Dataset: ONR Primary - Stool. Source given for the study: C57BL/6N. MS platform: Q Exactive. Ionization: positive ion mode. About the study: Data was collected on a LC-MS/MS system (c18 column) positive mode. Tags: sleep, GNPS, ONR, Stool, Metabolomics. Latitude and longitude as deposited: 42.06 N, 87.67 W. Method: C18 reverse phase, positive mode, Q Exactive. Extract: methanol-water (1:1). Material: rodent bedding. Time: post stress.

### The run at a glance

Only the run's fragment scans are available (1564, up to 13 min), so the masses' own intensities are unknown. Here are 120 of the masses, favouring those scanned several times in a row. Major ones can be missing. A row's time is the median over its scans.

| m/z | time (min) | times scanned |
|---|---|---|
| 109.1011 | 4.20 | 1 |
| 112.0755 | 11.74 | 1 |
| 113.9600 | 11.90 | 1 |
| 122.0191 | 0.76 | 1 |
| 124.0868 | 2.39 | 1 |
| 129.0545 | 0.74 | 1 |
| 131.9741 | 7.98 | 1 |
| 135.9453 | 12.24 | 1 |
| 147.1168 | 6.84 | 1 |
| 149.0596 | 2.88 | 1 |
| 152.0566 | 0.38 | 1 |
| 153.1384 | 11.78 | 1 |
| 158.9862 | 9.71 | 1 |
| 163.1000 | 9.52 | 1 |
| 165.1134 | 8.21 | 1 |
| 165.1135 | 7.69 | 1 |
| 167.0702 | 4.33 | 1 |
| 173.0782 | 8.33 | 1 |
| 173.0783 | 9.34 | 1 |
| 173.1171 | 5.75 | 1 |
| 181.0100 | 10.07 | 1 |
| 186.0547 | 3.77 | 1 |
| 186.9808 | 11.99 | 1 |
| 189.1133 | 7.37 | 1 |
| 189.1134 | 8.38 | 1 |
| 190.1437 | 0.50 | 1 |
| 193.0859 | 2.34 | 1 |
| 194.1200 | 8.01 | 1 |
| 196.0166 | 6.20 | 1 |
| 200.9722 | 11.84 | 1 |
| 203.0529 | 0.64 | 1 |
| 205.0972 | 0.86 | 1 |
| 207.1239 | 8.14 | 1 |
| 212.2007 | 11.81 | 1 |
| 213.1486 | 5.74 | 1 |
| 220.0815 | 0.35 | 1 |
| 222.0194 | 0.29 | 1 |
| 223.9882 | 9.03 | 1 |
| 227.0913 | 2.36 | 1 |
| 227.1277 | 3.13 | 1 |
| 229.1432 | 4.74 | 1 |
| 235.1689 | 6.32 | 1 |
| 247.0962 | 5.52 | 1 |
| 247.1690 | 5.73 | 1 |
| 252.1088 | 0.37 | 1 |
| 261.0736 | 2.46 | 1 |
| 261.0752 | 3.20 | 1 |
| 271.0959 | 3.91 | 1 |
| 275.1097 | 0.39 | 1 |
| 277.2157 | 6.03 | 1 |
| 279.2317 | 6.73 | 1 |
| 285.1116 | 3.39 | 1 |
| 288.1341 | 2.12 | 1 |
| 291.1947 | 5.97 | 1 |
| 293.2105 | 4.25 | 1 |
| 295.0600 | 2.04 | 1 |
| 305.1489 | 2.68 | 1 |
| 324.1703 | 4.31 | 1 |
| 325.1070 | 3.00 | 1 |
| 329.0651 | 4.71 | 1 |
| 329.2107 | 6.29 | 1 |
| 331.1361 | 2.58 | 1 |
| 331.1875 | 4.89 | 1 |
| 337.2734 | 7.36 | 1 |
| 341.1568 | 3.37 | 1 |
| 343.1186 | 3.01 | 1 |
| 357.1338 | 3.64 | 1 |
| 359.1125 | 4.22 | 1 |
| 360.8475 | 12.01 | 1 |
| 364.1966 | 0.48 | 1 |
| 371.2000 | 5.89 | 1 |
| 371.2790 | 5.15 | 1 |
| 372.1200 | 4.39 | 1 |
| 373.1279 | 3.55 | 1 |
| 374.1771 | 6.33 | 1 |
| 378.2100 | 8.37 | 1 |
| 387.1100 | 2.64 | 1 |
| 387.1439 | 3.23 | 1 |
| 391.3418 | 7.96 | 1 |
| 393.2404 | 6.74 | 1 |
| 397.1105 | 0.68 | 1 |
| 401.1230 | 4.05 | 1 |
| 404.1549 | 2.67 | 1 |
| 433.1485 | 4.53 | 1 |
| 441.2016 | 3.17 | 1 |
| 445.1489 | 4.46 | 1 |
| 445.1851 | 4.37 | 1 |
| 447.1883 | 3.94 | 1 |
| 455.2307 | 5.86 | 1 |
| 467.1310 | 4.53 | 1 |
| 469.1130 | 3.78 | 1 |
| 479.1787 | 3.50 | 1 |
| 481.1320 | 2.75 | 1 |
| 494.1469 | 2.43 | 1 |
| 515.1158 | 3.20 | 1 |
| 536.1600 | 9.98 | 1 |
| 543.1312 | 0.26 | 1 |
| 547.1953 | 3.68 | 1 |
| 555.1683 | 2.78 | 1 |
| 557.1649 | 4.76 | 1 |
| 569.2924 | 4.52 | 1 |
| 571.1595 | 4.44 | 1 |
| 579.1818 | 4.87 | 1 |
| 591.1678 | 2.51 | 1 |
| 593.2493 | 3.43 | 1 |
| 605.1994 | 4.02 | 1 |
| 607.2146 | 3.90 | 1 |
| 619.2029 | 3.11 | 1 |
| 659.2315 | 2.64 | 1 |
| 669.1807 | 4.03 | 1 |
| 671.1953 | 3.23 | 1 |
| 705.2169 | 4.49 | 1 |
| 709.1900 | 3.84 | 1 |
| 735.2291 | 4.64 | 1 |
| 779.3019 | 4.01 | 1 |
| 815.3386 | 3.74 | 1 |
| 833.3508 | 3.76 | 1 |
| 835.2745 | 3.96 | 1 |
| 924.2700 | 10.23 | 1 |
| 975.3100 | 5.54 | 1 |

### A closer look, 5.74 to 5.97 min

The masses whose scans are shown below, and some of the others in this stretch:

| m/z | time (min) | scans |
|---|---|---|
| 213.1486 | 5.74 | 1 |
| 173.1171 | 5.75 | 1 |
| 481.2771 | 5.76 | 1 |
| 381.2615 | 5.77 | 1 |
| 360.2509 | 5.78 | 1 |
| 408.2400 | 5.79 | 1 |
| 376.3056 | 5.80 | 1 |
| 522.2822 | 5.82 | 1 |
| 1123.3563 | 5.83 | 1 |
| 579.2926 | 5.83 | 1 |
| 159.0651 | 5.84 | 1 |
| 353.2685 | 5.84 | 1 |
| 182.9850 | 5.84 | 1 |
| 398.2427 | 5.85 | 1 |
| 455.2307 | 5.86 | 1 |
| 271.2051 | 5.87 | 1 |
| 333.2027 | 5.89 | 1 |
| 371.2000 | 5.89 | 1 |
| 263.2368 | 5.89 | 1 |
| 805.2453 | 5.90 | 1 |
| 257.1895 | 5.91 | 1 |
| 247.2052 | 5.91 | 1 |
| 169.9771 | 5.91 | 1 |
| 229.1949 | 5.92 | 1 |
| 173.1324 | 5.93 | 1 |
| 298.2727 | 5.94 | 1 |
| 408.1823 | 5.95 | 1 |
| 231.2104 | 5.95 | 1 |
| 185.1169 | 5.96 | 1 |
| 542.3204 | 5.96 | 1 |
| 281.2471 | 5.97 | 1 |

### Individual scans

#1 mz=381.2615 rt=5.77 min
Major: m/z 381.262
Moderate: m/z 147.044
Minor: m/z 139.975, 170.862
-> Ion formula C20H38NaO5+; adduct and structure open. Another ion of the same compound would help confirm this.

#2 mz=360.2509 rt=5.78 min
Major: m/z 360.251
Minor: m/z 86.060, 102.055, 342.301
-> Tentatively the lipid NAE 18:3;O (C20H35NO3, [M+Na]+). Another ion of the same compound would help confirm this.
Peak formulas, by exact mass:
- 86.060 C4H8NO+
- 102.055 C4H8NO2+
- 360.251 precursor

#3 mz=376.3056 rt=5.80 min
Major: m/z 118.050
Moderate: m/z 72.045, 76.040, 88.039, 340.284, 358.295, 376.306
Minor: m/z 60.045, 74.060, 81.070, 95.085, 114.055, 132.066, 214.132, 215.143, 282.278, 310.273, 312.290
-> Ion formula C20H42NO5+; adduct and structure open. Class: Carboxylic acids and derivatives.
Peak formulas, by exact mass:
- 72.045 C3H6NO+
- 74.060 C3H8NO+
- 76.040 C2H6NO2+
- 88.039 C3H6NO2+
- 118.050 C4H8NO3+
- 282.278 C18H36NO+ loss of C2H6O4
- 310.273 C19H36NO2+
- 312.290 C19H38NO2+ loss of CH2O2 + H2O
- 340.284 C20H38NO3+ loss of 2 H2O
- 358.295 C20H40NO4+ loss of H2O
- 376.306 precursor

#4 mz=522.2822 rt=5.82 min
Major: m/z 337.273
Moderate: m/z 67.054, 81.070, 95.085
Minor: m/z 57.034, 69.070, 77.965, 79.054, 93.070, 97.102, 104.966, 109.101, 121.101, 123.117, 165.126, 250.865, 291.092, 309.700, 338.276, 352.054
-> Ion formula C24H45NO9P+; adduct and structure open. Class: Glycerophospholipids.
Peak formulas, by exact mass:
- 57.034 C3H5O+
- 67.054 C5H7+
- 69.070 C5H9+
- 79.054 C6H7+
- 81.070 C6H9+
- 93.070 C7H9+
- 95.085 C7H11+
- 97.102 C7H13+
- 109.101 C8H13+
- 121.101 C9H13+
- 123.117 C9H15+
- 337.273 C21H37O3+ loss of C3H8NO6P

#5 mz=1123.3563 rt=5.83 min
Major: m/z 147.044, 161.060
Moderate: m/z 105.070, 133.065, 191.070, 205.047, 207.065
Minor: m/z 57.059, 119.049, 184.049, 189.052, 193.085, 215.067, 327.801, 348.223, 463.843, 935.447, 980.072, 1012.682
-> Best ion formula, uncertain: C60H60NaO20+.
Peak formulas, by exact mass:
- 105.070 C8H9+
- 119.049 C8H7O+
- 133.065 C9H9O+
- 147.044 C9H7O2+
- 161.060 C10H9O2+
- 189.052 C9H10NaO3+
- 191.070 C11H11O3+
- 193.085 C11H13O3+
- 205.047 C9H10NaO4+
- 207.065 C11H11O4+
- 215.067 C11H12NaO3+

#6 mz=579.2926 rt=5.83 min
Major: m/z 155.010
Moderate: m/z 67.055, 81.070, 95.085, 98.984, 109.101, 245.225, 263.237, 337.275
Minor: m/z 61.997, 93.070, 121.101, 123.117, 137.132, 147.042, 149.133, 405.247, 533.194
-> Best ion formula, uncertain: C27H48O11P+. Class: Glycerophospholipids.
Peak formulas, by exact mass:
- 67.055 C5H7+
- 81.070 C6H9+
- 93.070 C7H9+
- 95.085 C7H11+
- 98.984 H4O4P+
- 109.101 C8H13+
- 121.101 C9H13+
- 123.117 C9H15+
- 155.010 C3H8O5P+
- 245.225 C18H29+
- 263.237 C18H31O+

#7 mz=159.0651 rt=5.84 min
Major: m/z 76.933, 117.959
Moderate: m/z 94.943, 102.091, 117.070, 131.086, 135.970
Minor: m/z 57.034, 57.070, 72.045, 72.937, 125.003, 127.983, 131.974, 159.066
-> Reads as inorganic or metal-containing ion. This scan alone may not settle the call.

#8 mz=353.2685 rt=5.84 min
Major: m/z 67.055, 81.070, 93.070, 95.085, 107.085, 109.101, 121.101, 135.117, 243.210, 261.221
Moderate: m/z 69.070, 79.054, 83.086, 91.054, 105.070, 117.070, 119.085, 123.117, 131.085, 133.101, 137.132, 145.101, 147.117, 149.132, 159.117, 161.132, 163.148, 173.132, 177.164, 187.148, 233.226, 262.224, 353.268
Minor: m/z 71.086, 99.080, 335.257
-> Lipid MG 18:3 (C21H36O4, [M+H]+); chains and positions are not fixed.
Peak formulas, by exact mass:
- 67.055 C5H7+
- 69.070 C5H9+
- 71.086 C5H11+
- 79.054 C6H7+
- 81.070 C6H9+
- 83.086 C6H11+
- 91.054 C7H7+
- 93.070 C7H9+
- 95.085 C7H11+
- 99.080 C6H11O+
- 105.070 C8H9+
- 107.085 C8H11+
- 109.101 C8H13+
- 117.070 C9H9+
- 119.085 C9H11+
- 121.101 C9H13+
- 123.117 C9H15+
- 131.085 C10H11+
- 133.101 C10H13+
- 135.117 C10H15+
- 137.132 C10H17+
- 145.101 C11H13+
- 147.117 C11H15+
- 149.132 C11H17+
- 159.117 C12H15+
- 161.132 C12H17+ loss of C9H20O4
- 163.148 C12H19+ loss of C9H18O4
- 173.132 C13H17+
- 177.164 C13H21+ loss of C8H16O4
- 187.148 C14H19+
- 233.226 C17H29+ loss of C4H8O4
- 243.210 C18H27+
- 261.221 C18H29O+ loss of C3H8O3
- 335.257 C21H35O3+ loss of H2O
- 353.268 precursor

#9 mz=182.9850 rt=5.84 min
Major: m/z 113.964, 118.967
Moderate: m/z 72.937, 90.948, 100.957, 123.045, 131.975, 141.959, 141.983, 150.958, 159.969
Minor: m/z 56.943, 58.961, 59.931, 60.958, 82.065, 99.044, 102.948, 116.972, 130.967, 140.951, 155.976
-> Reads as inorganic or metal-containing ion.

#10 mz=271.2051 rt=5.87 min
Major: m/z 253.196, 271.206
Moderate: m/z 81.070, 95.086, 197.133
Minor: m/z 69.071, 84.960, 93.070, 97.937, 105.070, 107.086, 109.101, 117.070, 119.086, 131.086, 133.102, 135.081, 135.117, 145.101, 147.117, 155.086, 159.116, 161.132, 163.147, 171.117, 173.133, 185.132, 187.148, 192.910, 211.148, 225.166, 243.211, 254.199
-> Ion formula C19H27O+; adduct and structure open. Class: Steroids and steroid derivatives.
Peak formulas, by exact mass:
- 69.071 C5H9+
- 81.070 C6H9+ loss of C13H18O
- 93.070 C7H9+ loss of C12H18O
- 95.086 C7H11+ loss of C12H16O
- 105.070 C8H9+ loss of C11H18O
- 107.086 C8H11+ loss of C11H16O
- 109.101 C8H13+ loss of C11H14O
- 117.070 C9H9+ loss of C10H18O
- 119.086 C9H11+ loss of C10H16O
- 131.086 C10H11+ loss of C9H16O
- 133.102 C10H13+ loss of C9H14O
- 135.081 C9H11O+ loss of C10H16
- 135.117 C10H15+ loss of C9H12O
- 145.101 C11H13+ loss of C8H14O
- 147.117 C11H15+ loss of C8H12O
- 155.086 C12H11+ loss of C7H16O
- 159.116 C12H15+ loss of C7H12O
- 161.132 C12H17+ loss of C7H10O
- 171.117 C13H15+ loss of C6H12O
- 173.133 C13H17+ loss of C6H10O
- 185.132 C14H17+ loss of C5H10O
- 187.148 C14H19+ loss of C5H8O
- 197.133 C15H17+ loss of C4H10O
- 211.148 C16H19+ loss of C3H8O
- 243.211 C18H27+ loss of CO
- 253.196 C19H25+ loss of H2O
- 271.206 precursor

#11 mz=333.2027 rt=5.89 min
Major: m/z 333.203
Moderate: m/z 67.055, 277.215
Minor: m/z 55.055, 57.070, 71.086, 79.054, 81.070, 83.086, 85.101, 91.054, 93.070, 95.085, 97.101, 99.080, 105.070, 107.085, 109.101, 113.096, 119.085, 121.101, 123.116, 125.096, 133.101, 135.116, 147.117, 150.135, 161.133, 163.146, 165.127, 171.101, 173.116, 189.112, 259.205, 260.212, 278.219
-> C18H30NaO4+; most likely C18H30O4 as [M+Na]+. No structure assigned. This scan alone may not settle the call.
Peak formulas, by exact mass:
- 55.055 C4H7+
- 57.070 C4H9+
- 67.055 C5H7+
- 71.086 C5H11+
- 79.054 C6H7+
- 81.070 C6H9+
- 83.086 C6H11+
- 85.101 C6H13+
- 91.054 C7H7+
- 93.070 C7H9+
- 95.085 C7H11+
- 97.101 C7H13+
- 99.080 C6H11O+
- 105.070 C8H9+
- 107.085 C8H11+
- 109.101 C8H13+
- 113.096 C7H13O+
- 119.085 C9H11+
- 121.101 C9H13+
- 123.116 C9H15+
- 125.096 C8H13O+
- 133.101 C10H13+
- 135.116 C10H15+ loss of C8H15NaO4
- 147.117 C11H15+ loss of C7H15NaO4
- 161.133 C12H17+ loss of C6H13NaO4
- 165.127 C11H17O+ loss of C7H13NaO3
- 171.101 C9H15O3+ loss of C9H15NaO
- 189.112 C9H17O4+ loss of C9H13Na
- 259.205 C18H27O+
- 333.203 precursor

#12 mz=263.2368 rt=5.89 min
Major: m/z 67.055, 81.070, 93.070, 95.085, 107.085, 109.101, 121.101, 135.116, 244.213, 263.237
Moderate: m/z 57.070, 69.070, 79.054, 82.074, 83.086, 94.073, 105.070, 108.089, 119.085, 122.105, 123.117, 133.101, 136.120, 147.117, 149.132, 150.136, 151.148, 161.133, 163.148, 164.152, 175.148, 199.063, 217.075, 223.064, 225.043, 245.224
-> Ion formula C18H31O+; adduct and structure open. Class: Fatty Acyls.
Peak formulas, by exact mass:
- 57.070 C4H9+
- 67.055 C5H7+ loss of C13H24O
- 69.070 C5H9+ loss of C13H22O
- 79.054 C6H7+ loss of C12H24O
- 81.070 C6H9+ loss of C12H22O
- 83.086 C6H11+ loss of C12H20O
- 93.070 C7H9+ loss of C11H22O
- 95.085 C7H11+ loss of C11H20O
- 105.070 C8H9+ loss of C10H22O
- 107.085 C8H11+ loss of C10H20O
- 109.101 C8H13+ loss of C10H18O
- 119.085 C9H11+ loss of C9H20O
- 121.101 C9H13+ loss of C9H18O
- 123.117 C9H15+ loss of C9H16O
- 133.101 C10H13+ loss of C8H18O
- 135.116 C10H15+ loss of C8H16O
- 147.117 C11H15+ loss of C7H16O
- 149.132 C11H17+ loss of C7H14O
- 151.148 C11H19+ loss of C7H12O
- 161.133 C12H17+ loss of C6H14O
- 163.148 C12H19+ loss of C6H12O
- 175.148 C13H19+ loss of C5H12O
- 263.237 precursor

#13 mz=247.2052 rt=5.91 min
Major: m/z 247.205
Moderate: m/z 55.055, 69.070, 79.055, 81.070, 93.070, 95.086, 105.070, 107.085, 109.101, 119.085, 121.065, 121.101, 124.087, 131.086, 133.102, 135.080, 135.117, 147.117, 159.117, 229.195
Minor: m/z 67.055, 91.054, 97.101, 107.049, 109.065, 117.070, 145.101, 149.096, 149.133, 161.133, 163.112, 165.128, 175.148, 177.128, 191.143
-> Ion formula C17H27O+; adduct and structure open.
Peak formulas, by exact mass:
- 55.055 C4H7+ loss of C13H20O
- 67.055 C5H7+ loss of C12H20O
- 69.070 C5H9+ loss of C12H18O
- 79.055 C6H7+ loss of C11H20O
- 81.070 C6H9+ loss of C11H18O
- 91.054 C7H7+ loss of C10H20O
- 93.070 C7H9+ loss of C10H18O
- 95.086 C7H11+ loss of C10H16O
- 97.101 C7H13+ loss of C10H14O
- 105.070 C8H9+ loss of C9H18O
- 107.049 C7H7O+ loss of C10H20
- 107.085 C8H11+ loss of C9H16O
- 109.065 C7H9O+ loss of C10H18
- 109.101 C8H13+ loss of C9H14O
- 117.070 C9H9+ loss of C8H18O
- 119.085 C9H11+ loss of C8H16O
- 121.065 C8H9O+ loss of C9H18
- 121.101 C9H13+ loss of C8H14O
- 131.086 C10H11+ loss of C7H16O
- 133.102 C10H13+ loss of C7H14O
- 135.080 C9H11O+ loss of C8H16
- 135.117 C10H15+ loss of C7H12O
- 145.101 C11H13+ loss of C6H14O
- 147.117 C11H15+ loss of C6H12O
- 149.096 C10H13O+ loss of C7H14
- 149.133 C11H17+ loss of C6H10O
- 159.117 C12H15+ loss of C5H12O
- 161.133 C12H17+ loss of C5H10O
- 163.112 C11H15O+ loss of C6H12
- 165.128 C11H17O+ loss of C6H10
- 175.148 C13H19+ loss of C4H8O
- 177.128 C12H17O+ loss of C5H10
- 191.143 C13H19O+ loss of C4H8
- 229.195 C17H25+ loss of H2O
- 247.205 precursor

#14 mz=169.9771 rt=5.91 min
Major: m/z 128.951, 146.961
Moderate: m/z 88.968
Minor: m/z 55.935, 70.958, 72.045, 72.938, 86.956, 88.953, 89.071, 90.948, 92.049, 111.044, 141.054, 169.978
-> Reads as inorganic or metal-containing ion.

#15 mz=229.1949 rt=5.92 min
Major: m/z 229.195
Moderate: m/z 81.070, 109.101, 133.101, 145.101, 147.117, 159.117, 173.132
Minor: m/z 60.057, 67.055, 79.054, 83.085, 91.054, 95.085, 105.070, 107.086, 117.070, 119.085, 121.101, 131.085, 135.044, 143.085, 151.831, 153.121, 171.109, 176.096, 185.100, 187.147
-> Ion formula C17H25+; adduct and structure open.
Peak formulas, by exact mass:
- 67.055 C5H7+ loss of C12H18
- 79.054 C6H7+ loss of C11H18
- 81.070 C6H9+ loss of C11H16
- 83.085 C6H11+ loss of C11H14
- 91.054 C7H7+ loss of C10H18
- 95.085 C7H11+ loss of C10H14
- 105.070 C8H9+ loss of C9H16
- 107.086 C8H11+ loss of C9H14
- 109.101 C8H13+ loss of C9H12
- 117.070 C9H9+ loss of C8H16
- 119.085 C9H11+ loss of C8H14
- 121.101 C9H13+ loss of C8H12
- 131.085 C10H11+ loss of C7H14
- 133.101 C10H13+ loss of C7H12
- 143.085 C11H11+ loss of C6H14
- 145.101 C11H13+ loss of C6H12
- 147.117 C11H15+ loss of C6H10
- 159.117 C12H15+ loss of C5H10
- 173.132 C13H17+ loss of C4H8
- 187.147 C14H19+ loss of C3H6
- 229.195 precursor

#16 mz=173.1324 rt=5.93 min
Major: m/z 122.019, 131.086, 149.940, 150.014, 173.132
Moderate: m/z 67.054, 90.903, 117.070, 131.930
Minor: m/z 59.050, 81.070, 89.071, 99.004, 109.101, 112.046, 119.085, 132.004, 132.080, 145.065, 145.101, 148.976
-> Best ion formula, uncertain: C13H17+. Much of the strong signal is not assigned to this ion.

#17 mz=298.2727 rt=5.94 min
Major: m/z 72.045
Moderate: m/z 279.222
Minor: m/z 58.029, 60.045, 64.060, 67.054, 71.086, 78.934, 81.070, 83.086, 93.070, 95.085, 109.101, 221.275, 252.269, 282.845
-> Ion formula C18H36NO2+; adduct and structure open.
Peak formulas, by exact mass:
- 58.029 C2H4NO+
- 71.086 C5H11+
- 72.045 C3H6NO+
- 81.070 C6H9+
- 83.086 C6H11+
- 93.070 C7H9+
- 95.085 C7H11+

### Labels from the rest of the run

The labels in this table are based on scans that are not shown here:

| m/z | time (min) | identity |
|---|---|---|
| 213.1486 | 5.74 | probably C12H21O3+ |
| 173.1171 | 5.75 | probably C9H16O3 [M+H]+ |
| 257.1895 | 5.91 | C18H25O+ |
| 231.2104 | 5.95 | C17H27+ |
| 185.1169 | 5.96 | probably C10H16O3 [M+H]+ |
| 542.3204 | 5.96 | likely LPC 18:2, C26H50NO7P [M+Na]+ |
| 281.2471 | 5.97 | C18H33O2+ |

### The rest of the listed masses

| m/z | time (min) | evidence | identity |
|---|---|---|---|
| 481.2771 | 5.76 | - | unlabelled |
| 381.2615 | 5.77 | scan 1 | probably C20H38NaO5+ |
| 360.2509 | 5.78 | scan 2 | tentatively NAE 18:3;O, C20H35NO3 [M+Na]+ |
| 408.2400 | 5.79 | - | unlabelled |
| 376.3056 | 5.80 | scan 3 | C20H42NO5+ |
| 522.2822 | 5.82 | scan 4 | C24H45NO9P+ |
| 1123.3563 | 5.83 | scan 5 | tentatively C60H60NaO20+ |
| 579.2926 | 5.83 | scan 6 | tentatively C27H48O11P+ |
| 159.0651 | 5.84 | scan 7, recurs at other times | probably an inorganic or metal-containing ion (perhaps background, or a peak's tail) |
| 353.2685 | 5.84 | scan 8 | MG 18:3, C21H36O4 [M+H]+ |
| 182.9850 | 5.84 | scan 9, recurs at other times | probably an inorganic or metal-containing ion (perhaps background, or a peak's tail) |
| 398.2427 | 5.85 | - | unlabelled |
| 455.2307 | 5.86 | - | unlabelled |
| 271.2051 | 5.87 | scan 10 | C19H27O+ |
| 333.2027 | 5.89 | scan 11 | probably C18H30O4 [M+Na]+ |
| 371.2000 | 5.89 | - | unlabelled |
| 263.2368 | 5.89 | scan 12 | C18H31O+ |
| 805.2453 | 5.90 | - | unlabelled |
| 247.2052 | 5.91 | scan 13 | C17H27O+ |
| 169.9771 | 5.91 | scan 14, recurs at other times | probably an inorganic or metal-containing ion (perhaps background, or a peak's tail) |
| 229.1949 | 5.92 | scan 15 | C17H25+ |
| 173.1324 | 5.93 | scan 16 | tentatively C13H17+ (the spectrum may be mixed) |
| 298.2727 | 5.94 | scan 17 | C18H36NO2+ |
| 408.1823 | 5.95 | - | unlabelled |